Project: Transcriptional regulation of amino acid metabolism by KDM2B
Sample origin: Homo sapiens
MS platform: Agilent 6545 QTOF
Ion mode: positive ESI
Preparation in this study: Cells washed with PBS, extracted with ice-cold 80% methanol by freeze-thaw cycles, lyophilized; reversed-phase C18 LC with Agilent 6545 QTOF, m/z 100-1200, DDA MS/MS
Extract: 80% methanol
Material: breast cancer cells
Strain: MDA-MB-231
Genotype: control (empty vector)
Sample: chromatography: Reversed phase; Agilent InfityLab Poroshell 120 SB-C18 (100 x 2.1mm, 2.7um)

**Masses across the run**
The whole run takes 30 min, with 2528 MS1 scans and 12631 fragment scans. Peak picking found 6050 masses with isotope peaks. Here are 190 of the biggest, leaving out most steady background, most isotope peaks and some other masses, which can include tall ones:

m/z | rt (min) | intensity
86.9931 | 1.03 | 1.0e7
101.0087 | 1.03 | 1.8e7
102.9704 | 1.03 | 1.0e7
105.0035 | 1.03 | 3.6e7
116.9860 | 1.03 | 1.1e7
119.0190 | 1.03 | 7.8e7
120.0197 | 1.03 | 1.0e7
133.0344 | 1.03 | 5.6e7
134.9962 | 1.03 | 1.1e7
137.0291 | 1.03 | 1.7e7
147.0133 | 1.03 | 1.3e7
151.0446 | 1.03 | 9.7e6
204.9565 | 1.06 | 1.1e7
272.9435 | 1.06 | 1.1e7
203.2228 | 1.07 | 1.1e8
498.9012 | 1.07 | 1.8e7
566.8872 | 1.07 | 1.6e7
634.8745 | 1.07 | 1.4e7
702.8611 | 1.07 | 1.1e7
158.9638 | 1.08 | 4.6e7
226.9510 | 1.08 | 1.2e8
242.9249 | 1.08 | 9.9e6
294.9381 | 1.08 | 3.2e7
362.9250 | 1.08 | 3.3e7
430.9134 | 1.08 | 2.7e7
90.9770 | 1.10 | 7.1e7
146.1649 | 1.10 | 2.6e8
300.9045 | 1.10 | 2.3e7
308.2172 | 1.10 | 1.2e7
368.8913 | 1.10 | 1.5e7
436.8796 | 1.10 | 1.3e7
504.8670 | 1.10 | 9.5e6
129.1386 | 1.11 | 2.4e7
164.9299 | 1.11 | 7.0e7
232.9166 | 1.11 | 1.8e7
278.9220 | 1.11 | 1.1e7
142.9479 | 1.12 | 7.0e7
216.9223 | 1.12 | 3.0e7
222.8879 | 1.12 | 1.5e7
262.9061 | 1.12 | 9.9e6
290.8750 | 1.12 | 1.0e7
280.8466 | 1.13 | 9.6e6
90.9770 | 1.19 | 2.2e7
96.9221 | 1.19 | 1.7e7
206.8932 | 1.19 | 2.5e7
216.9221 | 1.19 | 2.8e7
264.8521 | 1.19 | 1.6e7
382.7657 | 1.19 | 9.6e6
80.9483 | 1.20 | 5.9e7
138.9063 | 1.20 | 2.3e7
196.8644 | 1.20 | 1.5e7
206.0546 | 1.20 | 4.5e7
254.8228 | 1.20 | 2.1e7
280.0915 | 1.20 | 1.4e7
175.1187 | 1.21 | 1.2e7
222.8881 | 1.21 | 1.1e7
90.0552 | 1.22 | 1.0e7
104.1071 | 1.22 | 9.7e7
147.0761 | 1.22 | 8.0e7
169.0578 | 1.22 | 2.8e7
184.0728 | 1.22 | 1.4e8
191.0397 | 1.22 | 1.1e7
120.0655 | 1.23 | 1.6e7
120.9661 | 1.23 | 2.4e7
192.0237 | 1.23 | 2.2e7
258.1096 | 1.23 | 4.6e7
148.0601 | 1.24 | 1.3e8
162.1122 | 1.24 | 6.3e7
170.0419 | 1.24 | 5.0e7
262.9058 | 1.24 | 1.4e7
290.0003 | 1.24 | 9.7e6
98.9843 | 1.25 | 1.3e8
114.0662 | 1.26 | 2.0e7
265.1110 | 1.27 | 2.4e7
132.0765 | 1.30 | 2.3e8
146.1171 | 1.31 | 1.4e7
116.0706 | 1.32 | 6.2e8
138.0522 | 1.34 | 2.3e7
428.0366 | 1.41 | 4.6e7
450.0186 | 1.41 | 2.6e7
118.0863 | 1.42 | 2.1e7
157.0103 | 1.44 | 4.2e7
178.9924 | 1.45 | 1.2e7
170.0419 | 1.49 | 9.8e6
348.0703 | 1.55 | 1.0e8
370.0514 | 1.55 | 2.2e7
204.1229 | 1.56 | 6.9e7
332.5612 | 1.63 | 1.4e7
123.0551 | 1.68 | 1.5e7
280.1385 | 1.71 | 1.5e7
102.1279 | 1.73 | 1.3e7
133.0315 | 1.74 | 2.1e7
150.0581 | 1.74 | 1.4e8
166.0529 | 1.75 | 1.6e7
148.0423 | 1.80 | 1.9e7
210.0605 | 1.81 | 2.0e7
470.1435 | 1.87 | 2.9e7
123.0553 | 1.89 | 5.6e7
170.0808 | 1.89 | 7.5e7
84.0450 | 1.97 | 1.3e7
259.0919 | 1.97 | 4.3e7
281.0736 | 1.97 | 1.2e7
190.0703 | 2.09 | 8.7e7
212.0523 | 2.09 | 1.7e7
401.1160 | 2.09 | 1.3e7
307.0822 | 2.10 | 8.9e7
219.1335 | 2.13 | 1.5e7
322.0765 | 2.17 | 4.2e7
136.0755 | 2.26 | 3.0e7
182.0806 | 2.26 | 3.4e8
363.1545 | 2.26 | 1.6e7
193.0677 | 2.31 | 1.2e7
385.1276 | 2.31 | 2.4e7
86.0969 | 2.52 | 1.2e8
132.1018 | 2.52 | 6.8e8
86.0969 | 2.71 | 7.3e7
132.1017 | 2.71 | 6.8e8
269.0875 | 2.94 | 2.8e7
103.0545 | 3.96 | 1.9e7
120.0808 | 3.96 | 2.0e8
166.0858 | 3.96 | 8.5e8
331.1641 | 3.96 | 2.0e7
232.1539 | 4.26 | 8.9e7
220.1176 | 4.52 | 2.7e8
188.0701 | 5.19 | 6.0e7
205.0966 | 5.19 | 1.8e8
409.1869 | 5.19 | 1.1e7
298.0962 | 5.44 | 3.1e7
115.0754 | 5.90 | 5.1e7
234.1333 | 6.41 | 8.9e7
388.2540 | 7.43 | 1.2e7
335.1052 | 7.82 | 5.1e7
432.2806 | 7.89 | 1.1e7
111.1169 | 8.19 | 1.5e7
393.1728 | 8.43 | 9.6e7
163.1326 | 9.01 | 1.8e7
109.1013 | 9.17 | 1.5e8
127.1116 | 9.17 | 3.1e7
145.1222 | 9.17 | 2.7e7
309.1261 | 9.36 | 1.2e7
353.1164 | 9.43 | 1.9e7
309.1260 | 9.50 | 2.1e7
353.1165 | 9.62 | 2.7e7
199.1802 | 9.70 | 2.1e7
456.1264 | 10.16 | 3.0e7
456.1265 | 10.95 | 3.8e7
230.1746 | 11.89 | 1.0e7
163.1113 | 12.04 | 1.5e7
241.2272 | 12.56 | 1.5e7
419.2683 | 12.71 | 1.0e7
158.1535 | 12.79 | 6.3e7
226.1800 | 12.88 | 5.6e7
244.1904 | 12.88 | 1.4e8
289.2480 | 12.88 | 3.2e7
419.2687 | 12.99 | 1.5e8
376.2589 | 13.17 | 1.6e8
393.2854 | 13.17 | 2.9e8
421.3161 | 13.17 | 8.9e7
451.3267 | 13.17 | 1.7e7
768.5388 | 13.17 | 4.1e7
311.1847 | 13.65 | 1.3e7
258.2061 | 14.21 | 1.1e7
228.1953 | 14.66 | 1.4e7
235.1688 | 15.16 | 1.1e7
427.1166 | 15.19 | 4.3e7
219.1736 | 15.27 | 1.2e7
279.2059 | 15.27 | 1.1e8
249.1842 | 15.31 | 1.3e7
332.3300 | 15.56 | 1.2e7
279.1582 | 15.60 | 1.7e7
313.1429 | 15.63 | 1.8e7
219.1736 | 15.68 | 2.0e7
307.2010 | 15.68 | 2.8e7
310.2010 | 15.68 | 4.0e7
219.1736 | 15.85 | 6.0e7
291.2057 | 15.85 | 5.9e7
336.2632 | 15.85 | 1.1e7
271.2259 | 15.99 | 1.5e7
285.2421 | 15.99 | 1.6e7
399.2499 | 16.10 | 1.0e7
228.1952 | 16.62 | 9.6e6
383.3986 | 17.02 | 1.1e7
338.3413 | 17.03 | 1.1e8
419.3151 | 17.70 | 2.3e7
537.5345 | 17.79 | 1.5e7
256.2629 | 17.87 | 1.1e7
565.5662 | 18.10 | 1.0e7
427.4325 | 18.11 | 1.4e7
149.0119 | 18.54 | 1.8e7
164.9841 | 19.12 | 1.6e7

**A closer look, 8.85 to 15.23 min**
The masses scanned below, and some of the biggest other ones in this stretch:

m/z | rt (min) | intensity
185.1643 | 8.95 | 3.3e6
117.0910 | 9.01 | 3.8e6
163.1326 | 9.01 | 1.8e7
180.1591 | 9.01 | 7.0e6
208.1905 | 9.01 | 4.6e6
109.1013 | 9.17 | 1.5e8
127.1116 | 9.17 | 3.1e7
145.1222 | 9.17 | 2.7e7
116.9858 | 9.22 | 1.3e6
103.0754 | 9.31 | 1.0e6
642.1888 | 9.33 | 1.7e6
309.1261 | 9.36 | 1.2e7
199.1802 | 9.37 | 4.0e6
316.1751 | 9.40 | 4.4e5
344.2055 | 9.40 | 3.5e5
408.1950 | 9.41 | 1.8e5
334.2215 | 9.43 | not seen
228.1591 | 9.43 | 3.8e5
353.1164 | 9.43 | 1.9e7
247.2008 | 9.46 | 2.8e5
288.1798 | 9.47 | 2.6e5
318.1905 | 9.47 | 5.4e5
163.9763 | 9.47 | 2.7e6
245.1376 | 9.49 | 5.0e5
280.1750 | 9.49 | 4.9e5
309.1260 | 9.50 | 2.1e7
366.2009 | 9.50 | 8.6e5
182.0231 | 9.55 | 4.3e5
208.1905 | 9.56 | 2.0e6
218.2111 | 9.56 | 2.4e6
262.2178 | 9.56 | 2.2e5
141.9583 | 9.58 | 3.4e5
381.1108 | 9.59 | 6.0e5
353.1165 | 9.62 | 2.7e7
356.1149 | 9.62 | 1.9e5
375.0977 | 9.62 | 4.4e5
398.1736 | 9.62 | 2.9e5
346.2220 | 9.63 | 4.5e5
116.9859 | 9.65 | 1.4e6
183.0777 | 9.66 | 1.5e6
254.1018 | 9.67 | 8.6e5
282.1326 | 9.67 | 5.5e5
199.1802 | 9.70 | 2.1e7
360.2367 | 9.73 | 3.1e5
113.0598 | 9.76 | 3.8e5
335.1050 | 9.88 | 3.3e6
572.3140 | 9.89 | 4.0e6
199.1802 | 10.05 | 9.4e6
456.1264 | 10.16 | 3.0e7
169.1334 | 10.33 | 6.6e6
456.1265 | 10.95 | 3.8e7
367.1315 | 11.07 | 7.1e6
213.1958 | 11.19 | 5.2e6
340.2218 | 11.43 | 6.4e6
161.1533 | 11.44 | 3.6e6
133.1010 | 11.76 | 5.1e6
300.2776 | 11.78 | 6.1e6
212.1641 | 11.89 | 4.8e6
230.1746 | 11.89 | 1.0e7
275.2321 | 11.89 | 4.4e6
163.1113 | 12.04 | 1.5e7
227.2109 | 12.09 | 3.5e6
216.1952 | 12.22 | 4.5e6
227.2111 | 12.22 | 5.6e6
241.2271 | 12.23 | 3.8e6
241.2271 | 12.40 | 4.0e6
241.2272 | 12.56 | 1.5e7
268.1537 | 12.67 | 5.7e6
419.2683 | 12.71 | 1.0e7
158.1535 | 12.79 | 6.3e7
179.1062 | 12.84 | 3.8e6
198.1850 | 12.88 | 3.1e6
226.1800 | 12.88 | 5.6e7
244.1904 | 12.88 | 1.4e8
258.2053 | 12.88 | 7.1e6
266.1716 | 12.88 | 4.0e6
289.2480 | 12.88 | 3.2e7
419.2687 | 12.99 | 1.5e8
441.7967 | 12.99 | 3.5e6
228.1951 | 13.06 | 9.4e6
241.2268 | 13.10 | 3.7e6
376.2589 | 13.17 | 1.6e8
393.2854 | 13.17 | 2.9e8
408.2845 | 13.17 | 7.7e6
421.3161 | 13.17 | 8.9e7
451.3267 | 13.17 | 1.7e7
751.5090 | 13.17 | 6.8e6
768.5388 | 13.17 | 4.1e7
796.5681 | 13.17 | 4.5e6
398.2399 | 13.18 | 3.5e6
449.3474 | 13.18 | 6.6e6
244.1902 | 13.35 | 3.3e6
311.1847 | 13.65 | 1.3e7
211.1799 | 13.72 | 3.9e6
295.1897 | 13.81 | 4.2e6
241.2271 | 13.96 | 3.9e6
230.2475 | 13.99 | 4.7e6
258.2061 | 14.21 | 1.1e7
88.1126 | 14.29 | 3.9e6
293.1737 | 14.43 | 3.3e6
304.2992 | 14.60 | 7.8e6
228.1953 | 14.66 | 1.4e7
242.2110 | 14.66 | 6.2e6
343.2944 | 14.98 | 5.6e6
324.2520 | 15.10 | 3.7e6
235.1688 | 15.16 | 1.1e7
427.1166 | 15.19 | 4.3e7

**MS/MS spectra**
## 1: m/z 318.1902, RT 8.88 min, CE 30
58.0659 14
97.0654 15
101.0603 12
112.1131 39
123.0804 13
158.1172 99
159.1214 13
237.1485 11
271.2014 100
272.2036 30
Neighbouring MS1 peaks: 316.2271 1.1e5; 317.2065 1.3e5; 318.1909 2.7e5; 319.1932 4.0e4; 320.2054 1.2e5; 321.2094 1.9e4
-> Tentative composition C15H28NO6+.
Fragment ions:
  97.0654 = C6H9O+
  101.0603 = C5H9O2+
  123.0804 = C8H11O+ loss of C7H17NO5
  158.1172 = C8H16NO2+ loss of C7H12O4
  237.1485 = C14H21O3+

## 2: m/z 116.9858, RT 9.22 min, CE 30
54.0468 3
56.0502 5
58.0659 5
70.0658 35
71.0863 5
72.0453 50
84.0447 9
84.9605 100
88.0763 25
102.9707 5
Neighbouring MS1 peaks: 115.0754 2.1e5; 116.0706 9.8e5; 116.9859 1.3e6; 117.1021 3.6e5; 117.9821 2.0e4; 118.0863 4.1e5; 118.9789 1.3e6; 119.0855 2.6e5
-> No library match. No confident formula. Losses from the precursor: CH4O to 84.9605.

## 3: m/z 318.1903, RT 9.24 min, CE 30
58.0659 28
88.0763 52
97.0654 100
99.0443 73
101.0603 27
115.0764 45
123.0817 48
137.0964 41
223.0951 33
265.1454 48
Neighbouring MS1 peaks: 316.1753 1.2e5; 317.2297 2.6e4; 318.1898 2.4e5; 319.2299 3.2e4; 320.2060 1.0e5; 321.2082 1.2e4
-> Tentative composition C15H28NO6+.
Fragment ions:
  58.0659 = C3H8N+
  88.0763 = C4H10NO+
  97.0654 = C6H9O+
  99.0443 = C5H7O2+
  101.0603 = C5H9O2+
  115.0764 = C6H11O2+
  123.0817 = C8H11O+ loss of C7H17NO5
  137.0964 = C9H13O+ loss of C6H15NO5
Candidates, with the chance of each:
  C=CC(=O)OCCOCC(C)(C)COCCOC(=O)C=C as [M+NH4]+ 0.11
  CC(CC(C)C(=O)N1CCOCCOCCOCC1)C(=O)O as [M+H]+ 0.04
  6-(6-prop-2-enoyloxyhexanoyloxy)hexanoic acid, C=CC(=O)OCCCCCC(=O)OCCCCCC(=O)O as [M+NH4]+ 0.04
  not listed 0.81

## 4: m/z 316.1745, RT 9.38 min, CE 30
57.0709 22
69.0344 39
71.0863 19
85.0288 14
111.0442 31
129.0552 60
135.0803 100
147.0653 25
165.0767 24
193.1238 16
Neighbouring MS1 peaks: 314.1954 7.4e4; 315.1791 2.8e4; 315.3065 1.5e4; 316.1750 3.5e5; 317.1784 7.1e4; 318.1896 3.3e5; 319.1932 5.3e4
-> C15H26NO6+; most likely C15H22O6 as [M+NH4]+. No structure assigned.
Fragment ions:
  57.0709 = C4H9+
  69.0344 = C4H5O+
  71.0863 = C5H11+
  85.0288 = C4H5O2+
  111.0442 = C6H7O2+
  129.0552 = C6H9O3+ loss of C9H17NO3
  135.0803 = C9H11O+ loss of C6H15NO5
  147.0653 = C6H11O4+ loss of C9H15NO2
  165.0767 = C6H13O5+ loss of C9H13NO
  193.1238 = C12H17O2+ loss of C3H9NO4

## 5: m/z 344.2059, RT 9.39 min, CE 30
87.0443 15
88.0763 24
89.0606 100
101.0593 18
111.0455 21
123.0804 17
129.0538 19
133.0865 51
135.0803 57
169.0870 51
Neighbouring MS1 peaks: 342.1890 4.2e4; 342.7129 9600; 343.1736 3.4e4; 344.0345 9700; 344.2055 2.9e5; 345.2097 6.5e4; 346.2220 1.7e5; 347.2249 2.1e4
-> Ion formula C17H30NO6+; adduct and structure open.
Fragment ions:
  87.0443 = C4H7O2+
  89.0606 = C4H9O2+
  101.0593 = C5H9O2+
  123.0804 = C8H11O+
  133.0865 = C6H13O3+
  135.0803 = C9H11O+
  169.0870 = C9H13O3+ loss of C8H17NO3

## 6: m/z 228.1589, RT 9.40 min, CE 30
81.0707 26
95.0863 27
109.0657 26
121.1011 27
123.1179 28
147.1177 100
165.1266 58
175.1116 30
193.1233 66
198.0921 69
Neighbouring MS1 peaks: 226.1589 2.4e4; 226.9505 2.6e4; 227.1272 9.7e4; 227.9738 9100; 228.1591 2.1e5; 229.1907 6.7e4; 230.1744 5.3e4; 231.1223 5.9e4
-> C12H22NO3+; most likely C12H18O3 as [M+NH4]+. No structure assigned.
Fragment ions:
  81.0707 = C6H9+ loss of C6H13NO3
  95.0863 = C7H11+ loss of C5H11NO3
  109.0657 = C7H9O+ loss of C5H13NO2
  121.1011 = C9H13+ loss of C3H9NO3
  123.1179 = C9H15+ loss of C3H7NO3
  147.1177 = C11H15+
  175.1116 = C12H15O+ loss of 2 H2O + NH3
  193.1233 = C12H17O2+ loss of H2O + NH3

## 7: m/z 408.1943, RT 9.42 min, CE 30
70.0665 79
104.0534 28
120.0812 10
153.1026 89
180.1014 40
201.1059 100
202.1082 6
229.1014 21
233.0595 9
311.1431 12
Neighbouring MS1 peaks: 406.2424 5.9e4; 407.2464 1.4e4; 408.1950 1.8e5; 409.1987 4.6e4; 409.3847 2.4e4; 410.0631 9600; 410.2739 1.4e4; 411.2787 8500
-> C20H30N3O4S+; most likely C20H29N3O4S as [M+H]+. No structure assigned.
Fragment ions:
  104.0534 = C4H10NS+
  120.0812 = C8H10N+
  153.1026 = C8H13N2O+
  201.1059 = C9H17N2OS+
  233.0595 = C8H13N2O4S+ loss of C12H17N
  311.1431 = C15H23N2O3S+ loss of C5H7NO
Candidates for C20H29N3O4S [M+H]+, with the chance of each:
  COC(=O)C(Cc1ccccc1)NC(=O)C(CCSC)NC(=O)C1CCCN1 (in silico) 0.22
  not listed 0.78

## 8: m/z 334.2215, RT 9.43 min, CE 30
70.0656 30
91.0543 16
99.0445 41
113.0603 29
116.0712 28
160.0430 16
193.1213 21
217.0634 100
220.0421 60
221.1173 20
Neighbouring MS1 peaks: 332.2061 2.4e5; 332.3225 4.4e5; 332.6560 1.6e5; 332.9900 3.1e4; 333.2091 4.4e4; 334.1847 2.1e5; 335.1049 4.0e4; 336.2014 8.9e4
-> Tentative composition C16H32NO6+. This spectrum alone may not be enough to confirm it.

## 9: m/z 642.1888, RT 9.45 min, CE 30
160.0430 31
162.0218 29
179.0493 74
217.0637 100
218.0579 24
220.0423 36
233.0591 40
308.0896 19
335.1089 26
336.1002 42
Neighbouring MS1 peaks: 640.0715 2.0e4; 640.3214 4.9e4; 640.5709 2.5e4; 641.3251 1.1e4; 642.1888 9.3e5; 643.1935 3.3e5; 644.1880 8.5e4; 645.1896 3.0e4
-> C26H36N5O10S2+; most likely C26H35N5O10S2 as [M+H]+. No structure assigned. Likely class: Carboxylic acids and derivatives.
Fragment ions:
  160.0430 = C6H10NO2S+
  218.0579 = C12H10O4+•

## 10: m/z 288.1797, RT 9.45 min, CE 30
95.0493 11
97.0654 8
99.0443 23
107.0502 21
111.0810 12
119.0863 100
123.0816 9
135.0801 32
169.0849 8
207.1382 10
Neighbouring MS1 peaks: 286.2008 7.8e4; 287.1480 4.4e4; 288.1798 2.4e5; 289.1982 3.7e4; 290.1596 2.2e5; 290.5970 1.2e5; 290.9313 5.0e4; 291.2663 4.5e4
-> C14H26NO5+; most likely C14H22O5 as [M+NH4]+. No structure assigned.
Fragment ions:
  95.0493 = C6H7O+ loss of C8H19NO4
  97.0654 = C6H9O+ loss of C8H17NO4
  99.0443 = C5H7O2+ loss of C9H19NO3
  107.0502 = C7H7O+
  111.0810 = C7H11O+ loss of C7H15NO4
  119.0863 = C9H11+
  123.0816 = C8H11O+ loss of C6H15NO4
  135.0801 = C9H11O+
  207.1382 = C13H19O2+

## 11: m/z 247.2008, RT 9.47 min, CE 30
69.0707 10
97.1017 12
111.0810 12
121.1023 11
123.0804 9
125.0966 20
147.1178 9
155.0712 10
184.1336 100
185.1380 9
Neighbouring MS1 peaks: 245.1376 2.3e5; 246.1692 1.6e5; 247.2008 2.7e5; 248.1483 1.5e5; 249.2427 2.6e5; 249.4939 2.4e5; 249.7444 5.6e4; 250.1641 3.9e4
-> Tentative composition C12H27N2O3+. Another ion of the same compound would help confirm this.
Fragment ions:
  69.0707 = C5H9+ loss of C7H18N2O3
  97.1017 = C7H13+ loss of C5H14N2O3
  111.0810 = C7H11O+
  121.1023 = C9H13+
  123.0804 = C8H11O+
  125.0966 = C8H13O+
  147.1178 = C11H15+
  184.1336 = C10H18NO2+

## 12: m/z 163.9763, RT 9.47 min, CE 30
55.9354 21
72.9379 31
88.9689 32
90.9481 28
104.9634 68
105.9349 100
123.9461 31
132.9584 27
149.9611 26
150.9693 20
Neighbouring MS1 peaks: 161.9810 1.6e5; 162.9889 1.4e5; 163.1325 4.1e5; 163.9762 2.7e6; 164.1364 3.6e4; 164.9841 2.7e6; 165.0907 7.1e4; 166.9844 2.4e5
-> Likely inorganic or metal-containing ion.

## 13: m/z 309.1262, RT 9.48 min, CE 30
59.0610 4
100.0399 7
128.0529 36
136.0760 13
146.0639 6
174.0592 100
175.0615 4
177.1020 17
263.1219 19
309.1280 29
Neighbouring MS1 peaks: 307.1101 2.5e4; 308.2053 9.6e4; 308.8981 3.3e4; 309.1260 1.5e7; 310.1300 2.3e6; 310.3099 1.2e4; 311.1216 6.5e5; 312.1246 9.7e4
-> Likely benzylpenilloic acid, CC1(C)SC(CNC(=O)Cc2ccccc2)NC1C(=O)O (C15H20N2O3S, [M+H]+).
Fragment ions:
  59.0610 = C2H7N2+
  100.0399 = C4H6NO2+
  128.0529 = C6H10NS+ loss of C9H11NO3
  136.0760 = C8H10NO+ (piece *NC(=O)Cc1ccccc1)
  146.0639 = C6H12NOS+ loss of C9H9NO2
  174.0592 = C7H12NO2S+ (piece *CC1NC(C(=O)O)C(C)(C)S1)
  177.1020 = C10H13N2O+ loss of C5H8O2S
  263.1219 = C14H19N2OS+ loss of CH2O2
  309.1280 = C15H21N2O3S+ (precursor)
Candidates for C15H20N2O3S [M+H]+, with the chance of each:
  benzylpenilloic acid, CC1(C)SC(CNC(=O)Cc2ccccc2)NC1C(=O)O 0.77
  not listed 0.23

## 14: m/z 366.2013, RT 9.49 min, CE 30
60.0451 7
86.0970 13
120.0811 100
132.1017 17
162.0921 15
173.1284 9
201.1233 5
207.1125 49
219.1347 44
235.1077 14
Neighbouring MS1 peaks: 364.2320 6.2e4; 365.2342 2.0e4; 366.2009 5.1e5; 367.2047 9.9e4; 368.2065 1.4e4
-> C18H28N3O5+; most likely C18H27N3O5 as [M+H]+. No structure assigned.
Fragment ions:
  60.0451 = C2H6NO+
  86.0970 = C5H12N+
  120.0811 = C8H10N+
  132.1017 = C6H14NO2+
  162.0921 = C10H12NO+
  173.1284 = C8H17N2O2+ loss of C10H11NO3
  201.1233 = C9H17N2O3+ loss of C9H11NO2
  207.1125 = C11H15N2O2+ loss of C7H13NO3
  219.1347 = C9H19N2O4+ loss of C9H9NO
  235.1077 = C12H15N2O3+ loss of C6H13NO2

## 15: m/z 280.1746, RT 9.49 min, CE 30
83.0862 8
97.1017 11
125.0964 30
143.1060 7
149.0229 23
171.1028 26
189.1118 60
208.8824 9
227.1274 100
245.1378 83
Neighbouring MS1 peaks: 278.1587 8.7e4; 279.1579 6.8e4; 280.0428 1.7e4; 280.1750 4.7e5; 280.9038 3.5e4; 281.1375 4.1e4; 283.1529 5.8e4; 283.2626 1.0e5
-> Ion formula C12H26NO6+; adduct and structure open. This scan alone may not settle the call.

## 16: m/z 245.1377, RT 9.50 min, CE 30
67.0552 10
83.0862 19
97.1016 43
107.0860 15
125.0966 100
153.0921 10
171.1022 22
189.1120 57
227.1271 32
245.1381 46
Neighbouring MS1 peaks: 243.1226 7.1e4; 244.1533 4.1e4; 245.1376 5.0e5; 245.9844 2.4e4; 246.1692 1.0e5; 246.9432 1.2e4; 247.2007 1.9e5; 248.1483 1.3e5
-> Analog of Diethyl 2-methyl-3-oxosuccinate (CCOC(=O)C(=O)C(C)C(=O)OCC); mass difference +42.0470, +C3H6. So [M+H]+ of C12H20O5. The link is tentative.
Fragment ions:
  67.0552 = C5H7+ loss of C7H14O5
  83.0862 = C6H11+ loss of C6H10O5
  97.1016 = C7H13+ loss of C5H8O5
  107.0860 = C8H11+ loss of C4H10O5
  125.0966 = C8H13O+ loss of C4H8O4
  153.0921 = C9H13O2+ loss of C3H8O3
  171.1022 = C9H15O3+ loss of C3H6O2
  189.1120 = C9H17O4+ loss of C3H4O
  245.1381 = C12H21O5+ (precursor)

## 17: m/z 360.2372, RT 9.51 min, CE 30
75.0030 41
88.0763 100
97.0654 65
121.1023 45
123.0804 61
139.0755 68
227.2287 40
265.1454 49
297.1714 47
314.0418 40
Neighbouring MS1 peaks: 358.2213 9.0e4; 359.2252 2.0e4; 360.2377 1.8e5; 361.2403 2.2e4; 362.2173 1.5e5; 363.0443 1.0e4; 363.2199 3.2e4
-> Tentative composition C18H34NO6+. This scan alone may not settle the call.
Fragment ions:
  88.0763 = C4H10NO+
  97.0654 = C6H9O+
  121.1023 = C9H13+
  123.0804 = C8H11O+
  139.0755 = C8H11O2+
  297.1714 = C16H25O5+

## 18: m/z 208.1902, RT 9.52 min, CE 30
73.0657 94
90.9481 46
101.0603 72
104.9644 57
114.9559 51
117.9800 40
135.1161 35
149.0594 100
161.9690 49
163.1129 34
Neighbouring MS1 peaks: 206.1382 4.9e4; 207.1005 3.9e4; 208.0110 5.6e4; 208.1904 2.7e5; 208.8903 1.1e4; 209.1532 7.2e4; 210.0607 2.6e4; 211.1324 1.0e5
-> Tentative composition C10H26NO3+. This spectrum alone may not be enough to confirm it. Much of the strong signal is not assigned to this ion.

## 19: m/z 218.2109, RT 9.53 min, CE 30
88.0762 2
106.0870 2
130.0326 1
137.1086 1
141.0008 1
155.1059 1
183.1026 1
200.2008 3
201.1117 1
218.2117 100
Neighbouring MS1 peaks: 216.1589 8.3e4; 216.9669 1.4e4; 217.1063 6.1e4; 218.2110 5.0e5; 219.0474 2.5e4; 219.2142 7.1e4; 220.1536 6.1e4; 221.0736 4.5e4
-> Ion formula C12H28NO2+; adduct and structure open.
Fragment ions:
  200.2008 = C12H26NO+ loss of H2O
  218.2117 = C12H28NO2+ (precursor)

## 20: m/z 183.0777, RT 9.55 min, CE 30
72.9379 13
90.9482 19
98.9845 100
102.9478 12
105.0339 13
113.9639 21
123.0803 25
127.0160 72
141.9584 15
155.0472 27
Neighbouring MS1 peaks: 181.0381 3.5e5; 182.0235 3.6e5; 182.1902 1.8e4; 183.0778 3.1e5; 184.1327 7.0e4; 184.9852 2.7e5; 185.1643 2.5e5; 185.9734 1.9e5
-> [M+H]+ of C6H15O4P; probably Triethyl phosphate, CCOP(=O)(OCC)OCC or a near isomer.
Fragment ions:
  98.9845 = H4O4P+ loss of C6H12
  127.0160 = C2H8O4P+ loss of C4H8
  155.0472 = C4H12O4P+ loss of C2H4
Candidates for C6H15O4P [M+H]+, with the chance of each:
  Triethyl phosphate, CCOP(=O)(OCC)OCC 0.50
  not listed 0.50

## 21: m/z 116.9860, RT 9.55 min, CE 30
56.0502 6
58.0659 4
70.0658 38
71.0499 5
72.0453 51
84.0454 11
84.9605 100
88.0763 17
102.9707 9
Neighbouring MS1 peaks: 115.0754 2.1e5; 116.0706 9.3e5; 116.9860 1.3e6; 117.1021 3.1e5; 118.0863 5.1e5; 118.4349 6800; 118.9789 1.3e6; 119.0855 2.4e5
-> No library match. No confident formula. Losses from the precursor: CH4O to 84.9605.

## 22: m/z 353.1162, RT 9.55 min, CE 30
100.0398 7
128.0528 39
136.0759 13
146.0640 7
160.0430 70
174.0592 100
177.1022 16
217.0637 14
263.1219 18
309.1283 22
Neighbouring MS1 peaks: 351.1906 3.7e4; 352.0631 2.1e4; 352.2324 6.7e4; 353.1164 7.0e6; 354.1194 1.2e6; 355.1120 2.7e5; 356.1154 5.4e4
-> Tentatively Benzylpenicilloic acid, CC1(C)SC(C(NC(=O)Cc2ccccc2)C(=O)O)NC1C(=O)O (C16H20N2O5S, [M+H]+). Likely class: Carboxylic acids and derivatives.
Fragment ions:
  100.0398 = C4H6NO2+
  128.0528 = C6H10NS+
  136.0759 = C8H10NO+
  146.0640 = C6H12NOS+
  160.0430 = C6H10NO2S+ loss of C10H11NO3
  174.0592 = C7H12NO2S+ loss of C9H9NO3
  177.1022 = C10H13N2O+ loss of C6H8O4S
  263.1219 = C14H19N2OS+ loss of C2H2O4
  309.1283 = C15H21N2O3S+ loss of CO2
Candidates for C16H20N2O5S [M+H]+, with the chance of each:
  Benzylpenicilloic acid, CC1(C)SC(C(NC(=O)Cc2ccccc2)C(=O)O)NC1C(=O)O 0.69
  CC1(C)C(C(=O)O)N2C(=O)C(NC(=O)Cc3ccccc3)C2[SH]1O 0.07
  not listed 0.24

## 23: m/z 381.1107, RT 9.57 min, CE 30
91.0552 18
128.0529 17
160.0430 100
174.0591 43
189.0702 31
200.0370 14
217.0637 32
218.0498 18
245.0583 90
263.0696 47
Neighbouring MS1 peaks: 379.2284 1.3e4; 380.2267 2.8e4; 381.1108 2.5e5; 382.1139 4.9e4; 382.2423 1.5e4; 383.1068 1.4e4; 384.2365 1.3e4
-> C17H21N2O6S+; most likely C17H20N2O6S as [M+H]+. No structure assigned.
Fragment ions:
  91.0552 = C7H7+
  128.0529 = C6H10NS+
  160.0430 = C6H10NO2S+
  174.0591 = C7H12NO2S+
  218.0498 = C8H12NO4S+ loss of C9H9NO2
  263.0696 = C9H15N2O5S+ loss of C8H6O
Candidates for C17H20N2O6S [M+H]+, with the chance of each:
  CC1(C)SC(C(NC(=O)Cc2ccccc2)C(=O)O)N(C=O)C1C(=O)O 0.43
  not listed 0.57

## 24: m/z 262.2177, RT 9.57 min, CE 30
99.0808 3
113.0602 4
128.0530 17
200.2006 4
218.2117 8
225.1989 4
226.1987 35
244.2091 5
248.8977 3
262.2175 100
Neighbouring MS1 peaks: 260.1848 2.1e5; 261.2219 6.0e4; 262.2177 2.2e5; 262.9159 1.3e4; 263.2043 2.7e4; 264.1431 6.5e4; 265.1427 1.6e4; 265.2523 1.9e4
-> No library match. No confident formula. Losses from the precursor: H2O to 244.2091, 2 H2O to 226.1987. By mass alone: 99.0808 C6H11O+.

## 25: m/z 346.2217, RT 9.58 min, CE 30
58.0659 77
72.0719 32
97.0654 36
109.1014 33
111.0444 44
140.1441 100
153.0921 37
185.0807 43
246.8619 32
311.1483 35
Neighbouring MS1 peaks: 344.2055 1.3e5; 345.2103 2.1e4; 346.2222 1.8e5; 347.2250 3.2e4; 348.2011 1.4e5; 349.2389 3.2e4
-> Tentative composition C17H32NO6+. This scan alone may not settle the call.
Fragment ions:
  58.0659 = C3H8N+
  97.0654 = C6H9O+
  109.1014 = C8H13+
  111.0444 = C6H7O2+
  140.1441 = C9H18N+
  153.0921 = C9H13O2+ loss of C8H19NO4
  185.0807 = C9H13O4+ loss of C8H19NO2

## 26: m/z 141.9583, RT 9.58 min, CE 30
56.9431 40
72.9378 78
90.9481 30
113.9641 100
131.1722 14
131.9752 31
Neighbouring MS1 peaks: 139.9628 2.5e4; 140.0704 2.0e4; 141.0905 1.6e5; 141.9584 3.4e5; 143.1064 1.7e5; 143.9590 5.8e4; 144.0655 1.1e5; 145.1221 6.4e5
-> Likely inorganic or metal-containing ion.

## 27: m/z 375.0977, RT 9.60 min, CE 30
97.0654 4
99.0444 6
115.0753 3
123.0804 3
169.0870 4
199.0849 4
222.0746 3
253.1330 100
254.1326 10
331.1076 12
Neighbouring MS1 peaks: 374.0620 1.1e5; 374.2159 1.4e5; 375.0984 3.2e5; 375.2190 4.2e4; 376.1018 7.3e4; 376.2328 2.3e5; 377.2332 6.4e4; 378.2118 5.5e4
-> Appears at about the same time as scan 22, and the two masses fit one molecule, C16H20N2O5S, as [M+H]+ there and [M+Na]+ here. The ion is then C16H20N2NaO5S+.
Fragment ions:
  99.0444 = C5H7O2+
  199.0849 = C10H12N2NaO+ loss of C6H8O4S
  253.1330 = C14H18N2NaO+ loss of C2H2O4S
Candidates for C16H20N2O5S [M+Na]+, with the chance of each:
  Benzylpenicilloic acid, CC1(C)SC(C(NC(=O)Cc2ccccc2)C(=O)O)NC1C(=O)O 0.46
  not listed 0.54

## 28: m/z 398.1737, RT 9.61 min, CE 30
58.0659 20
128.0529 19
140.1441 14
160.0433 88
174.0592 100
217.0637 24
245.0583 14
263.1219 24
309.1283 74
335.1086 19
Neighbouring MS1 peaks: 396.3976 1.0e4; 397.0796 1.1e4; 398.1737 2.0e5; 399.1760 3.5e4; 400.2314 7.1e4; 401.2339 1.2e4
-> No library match. Candidate ion formulas, none certain: C18H28N3O5S+, score 0.45. By mass alone: 140.1441 C9H18N+.

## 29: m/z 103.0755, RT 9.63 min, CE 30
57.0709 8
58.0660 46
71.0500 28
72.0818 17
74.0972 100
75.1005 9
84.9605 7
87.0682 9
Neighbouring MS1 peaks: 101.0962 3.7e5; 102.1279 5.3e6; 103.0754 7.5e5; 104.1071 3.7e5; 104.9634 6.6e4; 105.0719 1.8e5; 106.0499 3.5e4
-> Tentative composition C5H11O2+.

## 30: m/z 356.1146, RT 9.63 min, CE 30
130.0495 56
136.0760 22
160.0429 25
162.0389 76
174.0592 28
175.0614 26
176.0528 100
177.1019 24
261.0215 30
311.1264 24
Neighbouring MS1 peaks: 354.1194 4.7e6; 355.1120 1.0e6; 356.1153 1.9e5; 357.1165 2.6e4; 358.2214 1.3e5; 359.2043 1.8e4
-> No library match. No confident formula. Losses from the precursor: C6H12O6 to 176.0528. By mass alone: 136.0760 C8H10NO+. Commonly read as 136.0760 (tyrosine immonium), though other structures fit.

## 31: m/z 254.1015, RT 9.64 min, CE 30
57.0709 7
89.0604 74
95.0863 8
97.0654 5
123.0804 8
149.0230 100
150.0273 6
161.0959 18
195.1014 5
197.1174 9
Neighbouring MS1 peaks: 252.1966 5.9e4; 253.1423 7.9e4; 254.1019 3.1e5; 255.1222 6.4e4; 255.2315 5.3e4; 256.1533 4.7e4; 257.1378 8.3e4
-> Tentative composition C12H16NO5+.
Fragment ions:
  57.0709 = C4H9+ loss of C8H7NO5
  89.0604 = C4H9O2+ loss of C8H7NO3
  95.0863 = C7H11+ loss of C5H5NO5
  97.0654 = C6H9O+ loss of C6H7NO4
  123.0804 = C8H11O+ loss of C4H5NO4
  149.0230 = C8H5O3+ loss of C4H11NO2
  161.0959 = C11H13O+ loss of CH3NO4
  195.1014 = C11H15O3+ loss of CHNO2

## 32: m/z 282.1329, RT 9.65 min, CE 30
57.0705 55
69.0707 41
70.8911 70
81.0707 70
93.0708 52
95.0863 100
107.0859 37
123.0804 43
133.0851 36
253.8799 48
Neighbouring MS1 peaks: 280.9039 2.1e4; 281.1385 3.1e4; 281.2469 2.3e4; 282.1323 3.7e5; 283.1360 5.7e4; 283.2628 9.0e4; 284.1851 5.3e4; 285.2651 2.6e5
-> Tentative composition C14H20NO5+.
Fragment ions:
  57.0705 = C4H9+
  69.0707 = C5H9+
  81.0707 = C6H9+
  93.0708 = C7H9+ loss of C7H11NO5
  95.0863 = C7H11+ loss of C7H9NO5
  107.0859 = C8H11+ loss of C6H9NO5
  123.0804 = C8H11O+ loss of C6H9NO4

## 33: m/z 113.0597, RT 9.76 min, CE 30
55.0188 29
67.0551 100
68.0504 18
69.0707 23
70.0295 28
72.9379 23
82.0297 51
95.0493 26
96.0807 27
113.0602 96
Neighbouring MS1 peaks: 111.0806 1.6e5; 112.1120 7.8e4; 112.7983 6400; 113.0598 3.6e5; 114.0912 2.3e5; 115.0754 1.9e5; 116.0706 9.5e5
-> C6H9O2+; most likely C6H8O2 as [M+H]+. No structure assigned.
Fragment ions:
  55.0188 = C3H3O+ loss of C3H6O
  67.0551 = C5H7+ loss of CH2O2
  69.0707 = C5H9+ loss of CO2
  95.0493 = C6H7O+ loss of H2O
  113.0602 = C6H9O2+ (precursor)
Candidates for C6H8O2 [M+H]+, with the chance of each:
  2-Cyclopentenecarboxylic acid, O=C(O)C1C=CCC1 0.05
  prop-2-enyl prop-2-enoate, C=CCOC(=O)C=C 0.04
  5-Methylfurfuryl alcohol, Cc1ccc(CO)o1 0.03
  not listed 0.88

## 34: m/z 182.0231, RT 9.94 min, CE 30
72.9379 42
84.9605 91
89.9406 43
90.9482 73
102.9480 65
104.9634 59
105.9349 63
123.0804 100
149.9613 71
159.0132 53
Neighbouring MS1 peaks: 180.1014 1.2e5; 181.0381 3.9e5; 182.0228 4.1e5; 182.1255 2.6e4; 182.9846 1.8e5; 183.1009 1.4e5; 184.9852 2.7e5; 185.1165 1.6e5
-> Likely inorganic or metal-containing ion.

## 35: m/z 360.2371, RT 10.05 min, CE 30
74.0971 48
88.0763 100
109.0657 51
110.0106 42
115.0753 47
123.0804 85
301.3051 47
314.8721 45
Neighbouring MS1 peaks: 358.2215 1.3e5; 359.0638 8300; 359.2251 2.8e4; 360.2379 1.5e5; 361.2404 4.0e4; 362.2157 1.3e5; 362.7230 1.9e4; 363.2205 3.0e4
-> Tentative composition C18H34NO6+.
Fragment ions:
  74.0971 = C4H12N+
  88.0763 = C4H10NO+
  109.0657 = C7H9O+
  115.0753 = C6H11O2+
  123.0804 = C8H11O+
Candidates, with the chance of each:
  2-[bis(2-butanoyloxyethyl)amino]ethyl butanoate, CCCC(=O)OCCN(CCOC(=O)CCC)CCOC(=O)CCC as [M+H]+ 0.13
  Pteridic acid D, CC(C=CC(=O)O)C1OC2(CC(O)C(C)C(C)O2)C(C)C(O)C1C as [M+NH4]+ 0.04
  CC(=O)OCC1OC(OCCCCCCN)C(C)C(C)C1OC(C)=O as [M+H]+ 0.03
  not listed 0.80

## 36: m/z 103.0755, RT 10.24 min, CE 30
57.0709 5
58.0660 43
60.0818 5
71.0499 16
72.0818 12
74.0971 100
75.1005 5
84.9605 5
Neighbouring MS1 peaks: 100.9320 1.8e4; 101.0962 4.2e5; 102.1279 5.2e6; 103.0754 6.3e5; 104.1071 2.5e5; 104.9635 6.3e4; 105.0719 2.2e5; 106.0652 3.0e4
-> Tentative composition C5H11O2+.

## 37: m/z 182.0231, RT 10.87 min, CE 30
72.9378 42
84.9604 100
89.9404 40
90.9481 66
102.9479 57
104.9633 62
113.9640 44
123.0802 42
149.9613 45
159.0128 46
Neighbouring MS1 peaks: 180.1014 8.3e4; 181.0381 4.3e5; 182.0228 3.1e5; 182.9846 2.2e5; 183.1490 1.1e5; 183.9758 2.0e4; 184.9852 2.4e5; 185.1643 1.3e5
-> Likely inorganic or metal-containing ion.

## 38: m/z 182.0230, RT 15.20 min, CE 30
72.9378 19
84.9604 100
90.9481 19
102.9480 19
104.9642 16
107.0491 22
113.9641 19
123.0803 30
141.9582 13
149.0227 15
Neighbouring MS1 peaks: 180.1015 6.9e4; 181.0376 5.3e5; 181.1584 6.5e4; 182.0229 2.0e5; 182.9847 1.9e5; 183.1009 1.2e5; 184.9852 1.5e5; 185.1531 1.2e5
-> Likely inorganic or metal-containing ion.

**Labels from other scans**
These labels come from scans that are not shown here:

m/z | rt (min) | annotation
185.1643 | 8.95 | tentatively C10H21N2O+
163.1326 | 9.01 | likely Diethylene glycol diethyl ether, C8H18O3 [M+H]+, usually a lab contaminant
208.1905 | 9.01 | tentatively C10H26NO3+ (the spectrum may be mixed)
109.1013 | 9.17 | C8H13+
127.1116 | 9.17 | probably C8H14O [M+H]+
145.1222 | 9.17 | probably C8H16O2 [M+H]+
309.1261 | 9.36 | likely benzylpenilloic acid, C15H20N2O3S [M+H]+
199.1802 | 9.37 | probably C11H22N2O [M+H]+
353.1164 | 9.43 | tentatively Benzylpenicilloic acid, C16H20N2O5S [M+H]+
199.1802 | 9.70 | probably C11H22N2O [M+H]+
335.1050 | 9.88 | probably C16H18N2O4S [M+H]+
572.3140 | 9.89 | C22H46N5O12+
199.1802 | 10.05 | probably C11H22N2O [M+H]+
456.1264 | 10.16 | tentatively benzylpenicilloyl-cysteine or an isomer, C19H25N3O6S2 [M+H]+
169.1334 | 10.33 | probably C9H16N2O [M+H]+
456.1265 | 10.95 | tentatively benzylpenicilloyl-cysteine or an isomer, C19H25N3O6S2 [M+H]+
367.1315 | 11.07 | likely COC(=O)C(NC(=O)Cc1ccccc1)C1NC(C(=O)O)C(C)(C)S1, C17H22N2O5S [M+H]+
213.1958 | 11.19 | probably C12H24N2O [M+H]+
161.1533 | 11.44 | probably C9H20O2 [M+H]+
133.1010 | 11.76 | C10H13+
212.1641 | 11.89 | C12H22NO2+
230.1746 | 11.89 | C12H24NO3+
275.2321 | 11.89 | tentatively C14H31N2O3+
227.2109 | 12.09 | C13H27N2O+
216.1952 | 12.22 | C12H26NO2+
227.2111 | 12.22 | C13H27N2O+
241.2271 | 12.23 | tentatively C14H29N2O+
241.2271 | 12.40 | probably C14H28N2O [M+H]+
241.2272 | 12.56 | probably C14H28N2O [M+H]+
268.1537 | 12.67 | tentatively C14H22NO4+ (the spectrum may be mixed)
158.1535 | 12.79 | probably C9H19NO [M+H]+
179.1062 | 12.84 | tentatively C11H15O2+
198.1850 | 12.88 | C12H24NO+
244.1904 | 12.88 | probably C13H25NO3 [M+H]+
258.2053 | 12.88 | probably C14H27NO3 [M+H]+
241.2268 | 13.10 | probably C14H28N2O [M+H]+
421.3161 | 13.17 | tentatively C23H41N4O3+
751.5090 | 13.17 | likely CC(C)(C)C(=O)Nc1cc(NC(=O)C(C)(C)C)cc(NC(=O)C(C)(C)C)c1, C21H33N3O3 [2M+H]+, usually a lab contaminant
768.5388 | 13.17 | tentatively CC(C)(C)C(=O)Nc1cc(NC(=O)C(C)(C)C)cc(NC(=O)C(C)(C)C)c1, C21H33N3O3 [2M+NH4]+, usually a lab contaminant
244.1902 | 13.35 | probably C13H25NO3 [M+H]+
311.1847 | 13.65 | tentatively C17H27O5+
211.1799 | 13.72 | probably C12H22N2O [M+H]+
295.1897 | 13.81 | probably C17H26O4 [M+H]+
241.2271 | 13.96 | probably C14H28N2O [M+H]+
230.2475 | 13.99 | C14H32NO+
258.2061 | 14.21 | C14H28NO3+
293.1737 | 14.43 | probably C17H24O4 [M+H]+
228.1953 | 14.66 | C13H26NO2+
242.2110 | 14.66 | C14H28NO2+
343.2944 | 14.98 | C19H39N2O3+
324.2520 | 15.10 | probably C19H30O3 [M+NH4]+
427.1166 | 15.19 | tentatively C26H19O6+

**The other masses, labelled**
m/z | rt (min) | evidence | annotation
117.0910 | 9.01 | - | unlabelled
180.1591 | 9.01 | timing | probably [M+NH4]+ of the molecule that gives 163.1326 (likely Diethylene glycol diethyl ether), usually a lab contaminant
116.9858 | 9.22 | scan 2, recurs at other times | unlabelled (perhaps background, or a peak's tail)
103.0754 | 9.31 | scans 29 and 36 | tentatively C5H11O2+
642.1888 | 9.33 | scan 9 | probably C26H35N5O10S2 [M+H]+
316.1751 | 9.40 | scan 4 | probably C15H22O6 [M+NH4]+
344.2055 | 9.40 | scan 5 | C17H30NO6+
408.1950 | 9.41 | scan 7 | probably C20H29N3O4S [M+H]+
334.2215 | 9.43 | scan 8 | tentatively C16H32NO6+ (not in the survey scan, so doubtful)
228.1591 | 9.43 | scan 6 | probably C12H18O3 [M+NH4]+
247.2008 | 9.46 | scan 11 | tentatively C12H27N2O3+
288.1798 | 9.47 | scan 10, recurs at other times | probably C14H22O5 [M+NH4]+ (perhaps background, or a peak's tail)
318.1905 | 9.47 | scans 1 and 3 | tentatively C15H28NO6+
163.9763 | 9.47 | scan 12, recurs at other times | probably an inorganic or metal-containing ion (perhaps background, or a peak's tail)
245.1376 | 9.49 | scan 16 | probably C12H20O5 [M+H]+
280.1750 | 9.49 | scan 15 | probably C12H26NO6+
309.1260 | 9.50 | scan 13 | likely benzylpenilloic acid, C15H20N2O3S [M+H]+
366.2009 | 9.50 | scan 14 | probably C18H27N3O5 [M+H]+
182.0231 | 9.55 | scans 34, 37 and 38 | probably an inorganic or metal-containing ion
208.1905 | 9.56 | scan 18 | tentatively C10H26NO3+ (the spectrum may be mixed)
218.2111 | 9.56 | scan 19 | C12H28NO2+
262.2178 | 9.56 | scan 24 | unlabelled
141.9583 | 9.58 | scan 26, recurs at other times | probably an inorganic or metal-containing ion (perhaps background, or a peak's tail)
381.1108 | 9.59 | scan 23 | probably C17H20N2O6S [M+H]+
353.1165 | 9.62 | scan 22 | tentatively Benzylpenicilloic acid, C16H20N2O5S [M+H]+
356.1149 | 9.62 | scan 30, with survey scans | probably an isotope peak of 353.1165
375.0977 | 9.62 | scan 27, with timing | probably [M+Na]+ of the molecule that gives 353.1165 (tentatively Benzylpenicilloic acid)
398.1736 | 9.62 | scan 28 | unlabelled
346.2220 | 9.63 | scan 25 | tentatively C17H32NO6+
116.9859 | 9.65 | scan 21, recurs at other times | unlabelled (perhaps background, or a peak's tail)
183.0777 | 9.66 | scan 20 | likely Triethyl phosphate or an isomer, C6H15O4P [M+H]+, usually a lab contaminant
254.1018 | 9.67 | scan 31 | tentatively C12H16NO5+
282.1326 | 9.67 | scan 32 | tentatively C14H20NO5+
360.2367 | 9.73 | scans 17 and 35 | tentatively C18H34NO6+
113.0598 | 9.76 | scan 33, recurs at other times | probably C6H8O2 [M+H]+ (perhaps background, or a peak's tail)
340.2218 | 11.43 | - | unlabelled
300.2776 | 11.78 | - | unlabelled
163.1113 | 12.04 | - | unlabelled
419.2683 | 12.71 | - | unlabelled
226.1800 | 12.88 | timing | probably [M+H-H2O]+ of the molecule that gives 244.1904 (C13H25NO3)
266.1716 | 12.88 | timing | probably [M+Na]+ of the molecule that gives 244.1904 (C13H25NO3)
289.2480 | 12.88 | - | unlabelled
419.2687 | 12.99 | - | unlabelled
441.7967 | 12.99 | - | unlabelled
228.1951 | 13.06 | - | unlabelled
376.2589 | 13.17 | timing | probably [M+H]+ of the molecule that gives 751.5090 (C21H33N3O3), usually a lab contaminant
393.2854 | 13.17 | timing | probably [M+NH4]+ of the molecule that gives 751.5090 (C21H33N3O3), usually a lab contaminant
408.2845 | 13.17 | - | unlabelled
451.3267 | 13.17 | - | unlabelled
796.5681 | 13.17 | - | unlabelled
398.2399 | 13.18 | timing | probably [M+Na]+ of the molecule that gives 751.5090 (C21H33N3O3), usually a lab contaminant
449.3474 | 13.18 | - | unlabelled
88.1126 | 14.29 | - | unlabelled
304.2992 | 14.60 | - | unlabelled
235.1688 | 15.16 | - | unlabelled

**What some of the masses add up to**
- At 9.01 min, 2 masses probably come from one molecule, likely Diethylene glycol diethyl ether (C8H18O3), usually a lab contaminant: 163.1326 [M+H]+ and 180.1591 [M+NH4]+.
- At 9.62 min, 2 masses probably come from one molecule, tentatively Benzylpenicilloic acid (C16H20N2O5S): 353.1165 [M+H]+ and 375.0977 [M+Na]+.
- At 12.88 min, 3 masses probably come from one molecule, C13H25NO3: 244.1904 [M+H]+, 266.1716 [M+Na]+ and 226.1800 [M+H-H2O]+.
- At 13.17 min, 4 masses probably come from one molecule, likely CC(C)(C)C(=O)Nc1cc(NC(=O)C(C)(C)C)cc(NC(=O)C(C)(C)C)c1 (C21H33N3O3), usually a lab contaminant: 751.5090 [2M+H]+, 376.2589 [M+H]+, 398.2399 [M+Na]+ and 393.2854 [M+NH4]+.